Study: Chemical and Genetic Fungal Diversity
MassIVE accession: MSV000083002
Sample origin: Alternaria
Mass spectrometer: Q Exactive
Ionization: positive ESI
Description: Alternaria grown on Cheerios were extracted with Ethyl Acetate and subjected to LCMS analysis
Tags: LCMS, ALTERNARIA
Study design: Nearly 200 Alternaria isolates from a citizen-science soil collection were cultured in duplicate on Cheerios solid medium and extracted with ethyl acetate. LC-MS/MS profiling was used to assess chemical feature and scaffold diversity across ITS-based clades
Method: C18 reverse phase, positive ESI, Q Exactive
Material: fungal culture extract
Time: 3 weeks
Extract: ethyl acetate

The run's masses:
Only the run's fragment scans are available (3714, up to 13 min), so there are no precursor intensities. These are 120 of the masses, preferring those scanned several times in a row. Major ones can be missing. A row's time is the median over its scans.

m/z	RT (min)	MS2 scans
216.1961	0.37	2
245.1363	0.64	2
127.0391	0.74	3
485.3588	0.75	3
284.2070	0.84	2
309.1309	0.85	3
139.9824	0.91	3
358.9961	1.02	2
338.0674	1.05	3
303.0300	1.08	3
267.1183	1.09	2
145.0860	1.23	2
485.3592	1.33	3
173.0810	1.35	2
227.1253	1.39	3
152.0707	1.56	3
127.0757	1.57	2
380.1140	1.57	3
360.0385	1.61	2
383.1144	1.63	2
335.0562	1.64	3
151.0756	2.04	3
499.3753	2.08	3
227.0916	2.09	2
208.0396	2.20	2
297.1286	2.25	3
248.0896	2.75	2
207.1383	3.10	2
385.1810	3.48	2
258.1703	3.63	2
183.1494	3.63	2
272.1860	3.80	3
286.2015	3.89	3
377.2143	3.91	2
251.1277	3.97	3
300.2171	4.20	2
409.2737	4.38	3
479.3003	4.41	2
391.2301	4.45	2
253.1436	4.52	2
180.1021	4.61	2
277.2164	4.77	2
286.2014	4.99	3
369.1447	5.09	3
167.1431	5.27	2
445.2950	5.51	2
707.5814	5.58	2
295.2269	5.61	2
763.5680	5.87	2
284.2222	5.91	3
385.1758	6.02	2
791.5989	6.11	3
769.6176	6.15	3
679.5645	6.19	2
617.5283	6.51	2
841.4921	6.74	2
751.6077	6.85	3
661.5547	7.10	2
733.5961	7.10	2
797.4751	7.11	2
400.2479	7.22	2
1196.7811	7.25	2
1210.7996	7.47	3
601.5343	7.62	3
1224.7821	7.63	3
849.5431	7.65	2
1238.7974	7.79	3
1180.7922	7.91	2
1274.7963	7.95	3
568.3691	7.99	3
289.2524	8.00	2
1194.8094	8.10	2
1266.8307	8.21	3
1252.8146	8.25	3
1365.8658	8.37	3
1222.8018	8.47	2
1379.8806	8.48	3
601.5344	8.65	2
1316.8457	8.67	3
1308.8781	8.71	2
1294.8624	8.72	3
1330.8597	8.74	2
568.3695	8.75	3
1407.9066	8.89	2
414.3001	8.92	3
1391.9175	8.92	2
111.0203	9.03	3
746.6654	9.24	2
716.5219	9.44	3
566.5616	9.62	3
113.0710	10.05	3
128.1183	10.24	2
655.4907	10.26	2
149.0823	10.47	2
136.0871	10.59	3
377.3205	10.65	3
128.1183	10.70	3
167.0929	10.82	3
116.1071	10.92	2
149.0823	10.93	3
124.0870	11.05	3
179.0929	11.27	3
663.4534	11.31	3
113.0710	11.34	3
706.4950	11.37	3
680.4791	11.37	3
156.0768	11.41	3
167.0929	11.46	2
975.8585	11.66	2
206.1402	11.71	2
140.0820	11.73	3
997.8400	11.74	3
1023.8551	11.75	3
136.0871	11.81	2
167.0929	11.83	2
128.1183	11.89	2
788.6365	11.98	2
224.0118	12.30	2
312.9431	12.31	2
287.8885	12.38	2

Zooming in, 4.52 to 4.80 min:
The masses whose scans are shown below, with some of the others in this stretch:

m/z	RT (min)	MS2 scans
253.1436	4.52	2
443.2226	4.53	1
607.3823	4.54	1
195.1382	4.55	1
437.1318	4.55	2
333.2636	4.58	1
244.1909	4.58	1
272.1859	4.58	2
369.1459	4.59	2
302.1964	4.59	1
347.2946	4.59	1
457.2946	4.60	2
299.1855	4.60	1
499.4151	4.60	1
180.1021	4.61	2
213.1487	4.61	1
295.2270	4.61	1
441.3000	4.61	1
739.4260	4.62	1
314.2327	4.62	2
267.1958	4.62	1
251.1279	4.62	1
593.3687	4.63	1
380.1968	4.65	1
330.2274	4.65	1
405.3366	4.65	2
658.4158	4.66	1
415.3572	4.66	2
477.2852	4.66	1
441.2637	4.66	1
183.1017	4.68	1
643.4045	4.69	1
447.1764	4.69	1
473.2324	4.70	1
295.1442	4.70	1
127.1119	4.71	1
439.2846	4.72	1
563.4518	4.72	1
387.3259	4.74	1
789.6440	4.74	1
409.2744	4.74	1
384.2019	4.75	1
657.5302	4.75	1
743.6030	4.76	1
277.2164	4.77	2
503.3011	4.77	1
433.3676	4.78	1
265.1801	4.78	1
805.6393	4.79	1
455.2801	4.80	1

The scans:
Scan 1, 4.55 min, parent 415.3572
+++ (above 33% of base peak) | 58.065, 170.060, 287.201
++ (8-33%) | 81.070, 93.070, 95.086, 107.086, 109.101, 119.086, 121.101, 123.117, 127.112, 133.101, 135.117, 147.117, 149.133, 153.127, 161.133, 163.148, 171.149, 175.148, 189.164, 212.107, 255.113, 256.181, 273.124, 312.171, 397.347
Fragments with one fitting formula: 171.149 C9H19N2O+, 163.148 C12H19+, 161.133 C12H17+, 153.127 C10H17O+, 149.133 C11H17+, 127.112 C8H15O+, 119.086 C9H11+, 109.101 C8H13+, 107.086 C8H11+, 95.086 C7H11+, 93.070 C7H9+, 81.070 C6H9+, 58.065 C3H8N+. Formula: undetermined. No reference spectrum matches.

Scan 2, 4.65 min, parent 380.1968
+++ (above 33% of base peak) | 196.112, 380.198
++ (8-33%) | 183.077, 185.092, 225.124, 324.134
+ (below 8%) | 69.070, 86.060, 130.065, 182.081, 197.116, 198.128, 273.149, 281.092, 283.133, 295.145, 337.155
Ion C22H26N3O3+, likely [M+H]+ of C22H25N3O3; structure open.
Fragment ions:
- 86.060: C4H8NO+
- 130.065: C9H8N+
- 182.081: C9H12NO3+
- 183.077: C8H11N2O3+
- 185.092: C8H13N2O3+
- 196.112: C14H14N+
- 225.124: C11H17N2O3+
- 283.133: C18H19O3+
- 324.134: C18H18N3O3+
- 380.198: C22H26N3O3+ (precursor)

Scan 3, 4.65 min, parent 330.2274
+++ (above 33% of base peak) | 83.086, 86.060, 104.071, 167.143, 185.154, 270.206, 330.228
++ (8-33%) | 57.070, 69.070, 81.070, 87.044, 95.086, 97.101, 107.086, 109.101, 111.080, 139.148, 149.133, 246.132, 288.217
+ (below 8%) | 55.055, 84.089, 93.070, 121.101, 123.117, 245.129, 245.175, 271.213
Ion C17H32NO5+, likely [M+H]+ of C17H31NO5; structure open.
Fragment ions:
- 55.055: C4H7+
- 57.070: C4H9+
- 69.070: C5H9+
- 81.070: C6H9+
- 83.086: C6H11+
- 86.060: C4H8NO+
- 87.044: C4H7O2+
- 95.086: C7H11+
- 97.101: C7H13+
- 104.071: C4H10NO2+
- 107.086: C8H11+
- 109.101: C8H13+
- 111.080: C7H11O+
- 139.148: C10H19+
- 149.133: C11H17+
- 167.143: C11H19O+
- 185.154: C11H21O2+
- 245.175: C13H25O4+
- 270.206: C15H28NO3+
- 288.217: C15H30NO4+
- 330.228: C17H32NO5+ (precursor)

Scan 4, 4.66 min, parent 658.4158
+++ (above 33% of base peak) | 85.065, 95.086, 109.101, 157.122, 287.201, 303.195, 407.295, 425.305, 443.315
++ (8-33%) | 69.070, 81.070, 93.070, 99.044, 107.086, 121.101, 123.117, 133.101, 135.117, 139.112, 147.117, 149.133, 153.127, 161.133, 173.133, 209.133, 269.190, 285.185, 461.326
Ion C34H60NO11+, likely [M+NH4]+ of C34H56O11; structure open.
Fragment ions:
- 69.070: C5H9+
- 81.070: C6H9+
- 85.065: C5H9O+
- 93.070: C7H9+
- 95.086: C7H11+
- 99.044: C5H7O2+
- 107.086: C8H11+
- 109.101: C8H13+
- 139.112: C9H15O+
- 149.133: C11H17+
- 153.127: C10H17O+
- 157.122: C9H17O2+
- 161.133: C12H17+
- 173.133: C13H17+
- 209.133: C16H17+
- 269.190: C19H25O+
- 285.185: C19H25O2+
- 287.201: C19H27O2+
- 303.195: C19H27O3+
- 461.326: C28H45O5+

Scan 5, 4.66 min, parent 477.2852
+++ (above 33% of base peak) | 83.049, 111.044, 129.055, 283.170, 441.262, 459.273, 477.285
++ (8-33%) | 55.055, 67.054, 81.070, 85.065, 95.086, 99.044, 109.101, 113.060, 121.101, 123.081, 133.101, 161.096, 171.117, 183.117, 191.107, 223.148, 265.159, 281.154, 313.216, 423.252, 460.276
Ion formula C27H41O7+; adduct and structure open.
Fragment ions:
- 55.055: C4H7+
- 67.054: C5H7+
- 81.070: C6H9+
- 83.049: C5H7O+
- 85.065: C5H9O+
- 95.086: C7H11+
- 99.044: C5H7O2+
- 109.101: C8H13+
- 111.044: C6H7O2+
- 113.060: C6H9O2+
- 123.081: C8H11O+
- 129.055: C6H9O3+
- 161.096: C11H13O+
- 171.117: C13H15+
- 183.117: C14H15+
- 191.107: C12H15O2+
- 223.148: C17H19+
- 283.170: C19H23O2+
- 313.216: C21H29O2+
- 423.252: C27H35O4+
- 441.262: C27H37O5+
- 459.273: C27H39O6+
- 477.285: C27H41O7+ (precursor)

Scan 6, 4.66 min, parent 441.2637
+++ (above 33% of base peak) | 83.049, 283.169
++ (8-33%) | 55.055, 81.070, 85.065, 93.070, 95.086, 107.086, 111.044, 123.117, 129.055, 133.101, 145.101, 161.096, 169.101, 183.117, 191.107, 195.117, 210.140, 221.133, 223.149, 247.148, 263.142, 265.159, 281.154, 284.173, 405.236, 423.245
Ion formula C27H37O5+; adduct and structure open.
Fragment ions:
- 55.055: C4H7+
- 81.070: C6H9+
- 83.049: C5H7O+
- 85.065: C5H9O+
- 93.070: C7H9+
- 95.086: C7H11+
- 107.086: C8H11+
- 111.044: C6H7O2+
- 129.055: C6H9O3+
- 145.101: C11H13+
- 161.096: C11H13O+
- 169.101: C13H13+
- 183.117: C14H15+
- 191.107: C12H15O2+
- 195.117: C15H15+
- 210.140: C16H18+•
- 221.133: C17H17+
- 223.149: C17H19+
- 247.148: C19H19+
- 265.159: C19H21O+
- 281.154: C19H21O2+
- 283.169: C19H23O2+

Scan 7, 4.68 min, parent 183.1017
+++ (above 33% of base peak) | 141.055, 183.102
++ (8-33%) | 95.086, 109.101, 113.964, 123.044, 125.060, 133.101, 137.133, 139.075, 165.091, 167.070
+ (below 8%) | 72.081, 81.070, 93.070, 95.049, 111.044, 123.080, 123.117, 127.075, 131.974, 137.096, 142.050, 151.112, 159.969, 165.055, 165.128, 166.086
Ion formula C10H15O3+; adduct and structure open.
Fragment ions:
- 81.070: C6H9+
- 93.070: C7H9+
- 95.049: C6H7O+
- 95.086: C7H11+
- 109.101: C8H13+
- 111.044: C6H7O2+
- 123.044: C7H7O2+
- 123.080: C8H11O+
- 125.060: C7H9O2+
- 127.075: C7H11O2+
- 137.096: C9H13O+
- 139.075: C8H11O2+
- 141.055: C7H9O3+
- 165.091: C10H13O2+
- 167.070: C9H11O3+
- 183.102: C10H15O3+ (precursor)

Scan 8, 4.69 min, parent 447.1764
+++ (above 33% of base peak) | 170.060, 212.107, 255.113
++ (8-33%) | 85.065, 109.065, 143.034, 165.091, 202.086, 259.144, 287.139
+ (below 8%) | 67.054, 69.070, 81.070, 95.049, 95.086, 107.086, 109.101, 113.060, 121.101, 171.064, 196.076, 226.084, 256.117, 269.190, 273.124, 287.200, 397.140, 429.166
Ion formula probably C22H27N2O8+.
Fragment ions:
- 67.054: C5H7+
- 69.070: C5H9+
- 81.070: C6H9+
- 85.065: C5H9O+
- 95.049: C6H7O+
- 95.086: C7H11+
- 107.086: C8H11+
- 109.065: C7H9O+
- 109.101: C8H13+
- 113.060: C6H9O2+
- 143.034: C6H7O4+
- 165.091: C10H13O2+
- 170.060: C11H8NO+
- 196.076: C13H10NO+
- 202.086: C12H12NO2+
- 212.107: C14H14NO+
- 255.113: C15H15N2O2+
- 259.144: C15H19N2O2+
- 269.190: C19H25O+
- 273.124: C15H17N2O3+
- 287.139: C16H19N2O3+
- 287.200: C19H27O2+
- 397.140: C21H21N2O6+
- 429.166: C22H25N2O7+

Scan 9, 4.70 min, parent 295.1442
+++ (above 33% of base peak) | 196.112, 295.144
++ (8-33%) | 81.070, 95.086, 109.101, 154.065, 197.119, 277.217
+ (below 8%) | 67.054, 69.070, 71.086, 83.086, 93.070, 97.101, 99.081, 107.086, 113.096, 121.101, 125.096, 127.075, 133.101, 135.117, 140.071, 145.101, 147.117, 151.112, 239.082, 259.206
Ion C18H19N2O2+, likely [M+H]+ of C18H18N2O2; structure open.
Fragment ions:
- 67.054: C5H7+
- 69.070: C5H9+
- 71.086: C5H11+
- 81.070: C6H9+
- 83.086: C6H11+
- 93.070: C7H9+
- 95.086: C7H11+
- 97.101: C7H13+
- 99.081: C6H11O+
- 107.086: C8H11+
- 109.101: C8H13+
- 113.096: C7H13O+
- 125.096: C8H13O+
- 127.075: C7H11O2+
- 140.071: C7H10NO2+
- 145.101: C11H13+
- 151.112: C10H15O+
- 154.065: C11H8N+
- 196.112: C14H14N+
- 197.119: C14H15N+•
- 239.082: C14H11N2O2+
- 295.144: C18H19N2O2+ (precursor)

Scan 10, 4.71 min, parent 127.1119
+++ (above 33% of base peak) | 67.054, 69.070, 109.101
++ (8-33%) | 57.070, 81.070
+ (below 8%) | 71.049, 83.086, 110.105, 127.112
Ion formula C8H15O+; adduct and structure open.
Fragment ions:
- 57.070: C4H9+
- 67.054: C5H7+
- 69.070: C5H9+
- 71.049: C4H7O+
- 81.070: C6H9+
- 83.086: C6H11+
- 109.101: C8H13+
- 127.112: C8H15O+ (precursor)

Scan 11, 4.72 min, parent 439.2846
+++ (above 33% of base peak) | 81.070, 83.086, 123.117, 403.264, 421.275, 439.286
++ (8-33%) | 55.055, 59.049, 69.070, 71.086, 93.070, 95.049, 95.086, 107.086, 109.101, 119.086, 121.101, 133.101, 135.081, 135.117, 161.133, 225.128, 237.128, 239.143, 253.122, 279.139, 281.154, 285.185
Ion formula C28H39O4+; adduct and structure open.
Fragment ions:
- 55.055: C4H7+
- 59.049: C3H7O+
- 69.070: C5H9+
- 71.086: C5H11+
- 81.070: C6H9+
- 83.086: C6H11+
- 93.070: C7H9+
- 95.049: C6H7O+
- 95.086: C7H11+
- 107.086: C8H11+
- 109.101: C8H13+
- 119.086: C9H11+
- 135.081: C9H11O+
- 161.133: C12H17+
- 225.128: C16H17O+
- 237.128: C17H17O+
- 239.143: C17H19O+
- 253.122: C17H17O2+
- 281.154: C19H21O2+
- 285.185: C19H25O2+
- 403.264: C28H35O2+
- 421.275: C28H37O3+
- 439.286: C28H39O4+ (precursor)

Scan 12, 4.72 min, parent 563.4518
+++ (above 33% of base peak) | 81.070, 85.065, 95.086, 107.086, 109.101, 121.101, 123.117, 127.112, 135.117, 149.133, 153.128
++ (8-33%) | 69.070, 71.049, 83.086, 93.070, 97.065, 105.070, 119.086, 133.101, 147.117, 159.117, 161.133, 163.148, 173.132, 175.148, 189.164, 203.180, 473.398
Candidate ion formulas, none certain: C31H63O8+ 0.87. If right, neutral C31H62O8, [M+H]+. If C31H63O8+: peaks explained: 473.398 C31H53O3+, 203.180 C15H23+, 189.164 C14H21+, 175.148 C13H19+, 173.132 C13H17+, 163.148 C12H19+, 161.133 C12H17+, 159.117 C12H15+, 153.128 C10H17O+, 149.133 C11H17+, 127.112 C8H15O+, 119.086 C9H11+, 109.101 C8H13+, 107.086 C8H11+, 105.070 C8H9+, 97.065 C6H9O+, 95.086 C7H11+, 93.070 C7H9+, 85.065 C5H9O+, 83.086 C6H11+, 81.070 C6H9+, 71.049 C4H7O+, 69.070 C5H9+. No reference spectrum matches.

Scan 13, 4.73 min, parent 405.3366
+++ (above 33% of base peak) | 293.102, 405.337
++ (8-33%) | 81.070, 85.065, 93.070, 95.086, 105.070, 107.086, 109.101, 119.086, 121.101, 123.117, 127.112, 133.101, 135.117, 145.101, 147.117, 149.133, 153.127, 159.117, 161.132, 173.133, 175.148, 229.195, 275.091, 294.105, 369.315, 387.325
Ion formula C26H45O3+; adduct and structure open.
Fragment ions:
- 81.070: C6H9+
- 85.065: C5H9O+
- 93.070: C7H9+
- 95.086: C7H11+
- 105.070: C8H9+
- 107.086: C8H11+
- 109.101: C8H13+
- 119.086: C9H11+
- 127.112: C8H15O+
- 145.101: C11H13+
- 149.133: C11H17+
- 153.127: C10H17O+
- 159.117: C12H15+
- 161.132: C12H17+
- 173.133: C13H17+
- 175.148: C13H19+
- 229.195: C17H25+
- 369.315: C26H41O+
- 387.325: C26H43O2+
- 405.337: C26H45O3+ (precursor)

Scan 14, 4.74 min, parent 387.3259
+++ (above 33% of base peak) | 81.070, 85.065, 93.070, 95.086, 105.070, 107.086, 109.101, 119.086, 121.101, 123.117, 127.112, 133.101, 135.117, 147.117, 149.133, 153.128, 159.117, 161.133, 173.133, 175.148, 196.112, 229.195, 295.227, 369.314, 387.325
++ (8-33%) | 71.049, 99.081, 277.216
Ion formula C26H43O2+; adduct and structure open.
Fragment ions:
- 71.049: C4H7O+
- 81.070: C6H9+
- 85.065: C5H9O+
- 93.070: C7H9+
- 95.086: C7H11+
- 99.081: C6H11O+
- 105.070: C8H9+
- 107.086: C8H11+
- 109.101: C8H13+
- 119.086: C9H11+
- 127.112: C8H15O+
- 149.133: C11H17+
- 153.128: C10H17O+
- 159.117: C12H15+
- 161.133: C12H17+
- 173.133: C13H17+
- 175.148: C13H19+
- 229.195: C17H25+
- 277.216: C18H29O2+
- 369.314: C26H41O+
- 387.325: C26H43O2+ (precursor)

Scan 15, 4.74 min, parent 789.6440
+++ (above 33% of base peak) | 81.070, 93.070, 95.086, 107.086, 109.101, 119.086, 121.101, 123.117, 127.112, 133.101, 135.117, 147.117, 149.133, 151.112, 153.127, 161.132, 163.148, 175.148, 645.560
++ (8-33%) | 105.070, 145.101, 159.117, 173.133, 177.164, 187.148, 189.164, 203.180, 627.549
Fragments with one fitting formula: 173.133 C13H17+, 163.148 C12H19+, 161.132 C12H17+, 159.117 C12H15+, 153.127 C10H17O+, 151.112 C10H15O+, 149.133 C11H17+, 145.101 C11H13+, 127.112 C8H15O+, 119.086 C9H11+, 109.101 C8H13+, 107.086 C8H11+, 105.070 C8H9+, 95.086 C7H11+, 93.070 C7H9+, 81.070 C6H9+. Formula: undetermined. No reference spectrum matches.

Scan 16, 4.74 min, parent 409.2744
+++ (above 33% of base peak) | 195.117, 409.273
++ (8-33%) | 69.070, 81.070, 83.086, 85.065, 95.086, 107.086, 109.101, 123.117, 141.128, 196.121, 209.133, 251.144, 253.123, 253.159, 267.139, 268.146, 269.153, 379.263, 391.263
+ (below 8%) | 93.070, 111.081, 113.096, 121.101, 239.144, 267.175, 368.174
Ion formula C27H37O3+; adduct and structure open.
Fragment ions:
- 69.070: C5H9+
- 81.070: C6H9+
- 83.086: C6H11+
- 85.065: C5H9O+
- 93.070: C7H9+
- 95.086: C7H11+
- 107.086: C8H11+
- 109.101: C8H13+
- 111.081: C7H11O+
- 113.096: C7H13O+
- 141.128: C9H17O+
- 195.117: C15H15+
- 209.133: C16H17+
- 239.144: C17H19O+
- 251.144: C18H19O+
- 253.123: C17H17O2+
- 253.159: C18H21O+
- 267.139: C18H19O2+
- 267.175: C19H23O+
- 268.146: C18H20O2+•
- 269.153: C18H21O2+
- 379.263: C26H35O2+
- 391.263: C27H35O2+
- 409.273: C27H37O3+ (precursor)

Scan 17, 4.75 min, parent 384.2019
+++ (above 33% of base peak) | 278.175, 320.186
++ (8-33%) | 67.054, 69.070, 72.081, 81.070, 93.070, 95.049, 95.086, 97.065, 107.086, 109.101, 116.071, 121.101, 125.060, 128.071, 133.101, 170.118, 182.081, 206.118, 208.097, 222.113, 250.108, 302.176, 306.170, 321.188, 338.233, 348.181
Ion formula probably C19H30NO7+.
Fragment ions:
- 67.054: C5H7+
- 69.070: C5H9+
- 72.081: C4H10N+
- 81.070: C6H9+
- 93.070: C7H9+
- 95.049: C6H7O+
- 95.086: C7H11+
- 97.065: C6H9O+
- 107.086: C8H11+
- 109.101: C8H13+
- 116.071: C5H10NO2+
- 125.060: C7H9O2+
- 128.071: C6H10NO2+
- 170.118: C9H16NO2+
- 182.081: C9H12NO3+
- 206.118: C12H16NO2+
- 208.097: C11H14NO3+
- 222.113: C12H16NO3+
- 250.108: C13H16NO4+
- 278.175: C16H24NO3+
- 302.176: C18H24NO3+
- 306.170: C17H24NO4+
- 320.186: C18H26NO4+
- 348.181: C19H26NO5+

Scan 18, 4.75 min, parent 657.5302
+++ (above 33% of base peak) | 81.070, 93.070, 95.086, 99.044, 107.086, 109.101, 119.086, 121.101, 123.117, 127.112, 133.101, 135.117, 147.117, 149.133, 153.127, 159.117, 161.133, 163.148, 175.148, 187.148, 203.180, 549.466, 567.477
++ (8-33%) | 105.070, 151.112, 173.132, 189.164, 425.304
Ion formula probably C38H73O8+.
Fragment ions:
- 81.070: C6H9+
- 93.070: C7H9+
- 95.086: C7H11+
- 99.044: C5H7O2+
- 105.070: C8H9+
- 107.086: C8H11+
- 109.101: C8H13+
- 119.086: C9H11+
- 127.112: C8H15O+
- 149.133: C11H17+
- 151.112: C10H15O+
- 153.127: C10H17O+
- 159.117: C12H15+
- 161.133: C12H17+
- 163.148: C12H19+
- 173.132: C13H17+
- 175.148: C13H19+
- 187.148: C14H19+
- 189.164: C14H21+
- 203.180: C15H23+
- 567.477: C38H63O3+

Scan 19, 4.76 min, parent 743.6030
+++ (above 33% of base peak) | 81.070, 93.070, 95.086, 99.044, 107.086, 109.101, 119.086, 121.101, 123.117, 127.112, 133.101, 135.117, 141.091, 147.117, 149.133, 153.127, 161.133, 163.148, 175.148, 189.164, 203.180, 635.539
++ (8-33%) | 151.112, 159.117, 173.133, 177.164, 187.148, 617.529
Candidate ion formulas, none certain: C43H83O9+ 0.87. If right, neutral C43H82O9, [M+H]+. If C43H83O9+: assigned product ions: 203.180 C15H23+, 189.164 C14H21+, 187.148 C14H19+, 177.164 C13H21+, 175.148 C13H19+, 173.133 C13H17+, 163.148 C12H19+, 161.133 C12H17+, 159.117 C12H15+, 153.127 C10H17O+, 151.112 C10H15O+, 149.133 C11H17+, 141.091 C8H13O2+, 127.112 C8H15O+, 119.086 C9H11+, 109.101 C8H13+, 107.086 C8H11+, 99.044 C5H7O2+, 95.086 C7H11+, 93.070 C7H9+, 81.070 C6H9+. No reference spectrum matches.

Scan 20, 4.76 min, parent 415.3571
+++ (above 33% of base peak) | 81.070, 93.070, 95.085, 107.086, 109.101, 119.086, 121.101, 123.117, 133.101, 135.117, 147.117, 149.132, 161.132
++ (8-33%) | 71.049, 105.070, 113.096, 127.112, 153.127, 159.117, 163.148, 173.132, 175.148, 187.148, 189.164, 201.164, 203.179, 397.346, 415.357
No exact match. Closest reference: 24(S)-hydroxycholesterol, CC(C)C(O)CCC(C)C1CCC2C3CC=C4CC(O)CCC4(C)C3CCC12C ([M+H-H2O]+ 385.3465), shifted by +30.0106 (+CH2O). Ion formula C28H47O2+.
Fragment ions:
- 71.049: C4H7O+
- 81.070: C6H9+
- 93.070: C7H9+
- 95.085: C7H11+
- 105.070: C8H9+
- 107.086: C8H11+
- 109.101: C8H13+
- 113.096: C7H13O+
- 119.086: C9H11+
- 127.112: C8H15O+
- 149.132: C11H17+
- 153.127: C10H17O+
- 159.117: C12H15+
- 161.132: C12H17+
- 163.148: C12H19+
- 173.132: C13H17+
- 175.148: C13H19+
- 187.148: C14H19+
- 189.164: C14H21+
- 201.164: C15H21+
- 203.179: C15H23+
- 397.346: C28H45O+
- 415.357: C28H47O2+ (precursor)

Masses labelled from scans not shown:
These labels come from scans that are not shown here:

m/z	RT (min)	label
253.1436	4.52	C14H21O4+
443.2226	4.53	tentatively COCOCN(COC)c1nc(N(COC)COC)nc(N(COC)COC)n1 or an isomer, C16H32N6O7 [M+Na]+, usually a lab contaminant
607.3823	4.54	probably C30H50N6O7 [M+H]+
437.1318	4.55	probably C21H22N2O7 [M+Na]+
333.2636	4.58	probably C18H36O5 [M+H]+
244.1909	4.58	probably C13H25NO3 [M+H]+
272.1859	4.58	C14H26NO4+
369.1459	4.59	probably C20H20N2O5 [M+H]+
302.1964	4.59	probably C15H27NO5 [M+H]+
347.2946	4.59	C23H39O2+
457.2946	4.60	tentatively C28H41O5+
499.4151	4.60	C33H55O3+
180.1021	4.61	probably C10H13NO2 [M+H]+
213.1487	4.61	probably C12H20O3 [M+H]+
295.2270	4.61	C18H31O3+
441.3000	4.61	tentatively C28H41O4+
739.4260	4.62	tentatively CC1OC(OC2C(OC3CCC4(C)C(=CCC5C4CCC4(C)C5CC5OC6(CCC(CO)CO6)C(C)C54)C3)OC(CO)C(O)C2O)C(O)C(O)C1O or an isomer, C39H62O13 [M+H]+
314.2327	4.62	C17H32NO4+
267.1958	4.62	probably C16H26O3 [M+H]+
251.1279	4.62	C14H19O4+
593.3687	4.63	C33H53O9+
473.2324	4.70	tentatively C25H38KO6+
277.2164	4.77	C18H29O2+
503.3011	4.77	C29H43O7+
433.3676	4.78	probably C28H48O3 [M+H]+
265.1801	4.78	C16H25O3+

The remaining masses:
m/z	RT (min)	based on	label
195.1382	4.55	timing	probably [M+H-H2O]+ of the molecule that gives 213.1487 (C12H20O3)
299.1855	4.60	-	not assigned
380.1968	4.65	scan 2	probably C22H25N3O3 [M+H]+
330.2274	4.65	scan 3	probably C17H31NO5 [M+H]+
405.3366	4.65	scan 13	C26H45O3+
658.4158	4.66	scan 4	probably C34H56O11 [M+NH4]+
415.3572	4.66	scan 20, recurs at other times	C28H47O2+ (perhaps background, or a peak's tail)
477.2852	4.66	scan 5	C27H41O7+
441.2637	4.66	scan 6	C27H37O5+
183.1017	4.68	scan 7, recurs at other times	C10H15O3+ (perhaps background, or a peak's tail)
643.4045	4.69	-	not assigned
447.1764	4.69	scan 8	tentatively C22H27N2O8+
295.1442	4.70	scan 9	probably C18H18N2O2 [M+H]+
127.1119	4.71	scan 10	C8H15O+
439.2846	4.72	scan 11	C28H39O4+
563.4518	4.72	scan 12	not assigned
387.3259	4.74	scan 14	C26H43O2+
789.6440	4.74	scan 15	not assigned
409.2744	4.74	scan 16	C27H37O3+
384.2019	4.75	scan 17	tentatively C19H30NO7+
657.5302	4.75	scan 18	tentatively C38H73O8+
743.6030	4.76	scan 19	not assigned
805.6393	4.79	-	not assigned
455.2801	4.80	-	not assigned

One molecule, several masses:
- At 4.61 min, 2 masses probably come from one molecule, C12H20O3: 213.1487 [M+H]+ and 195.1382 [M+H-H2O]+.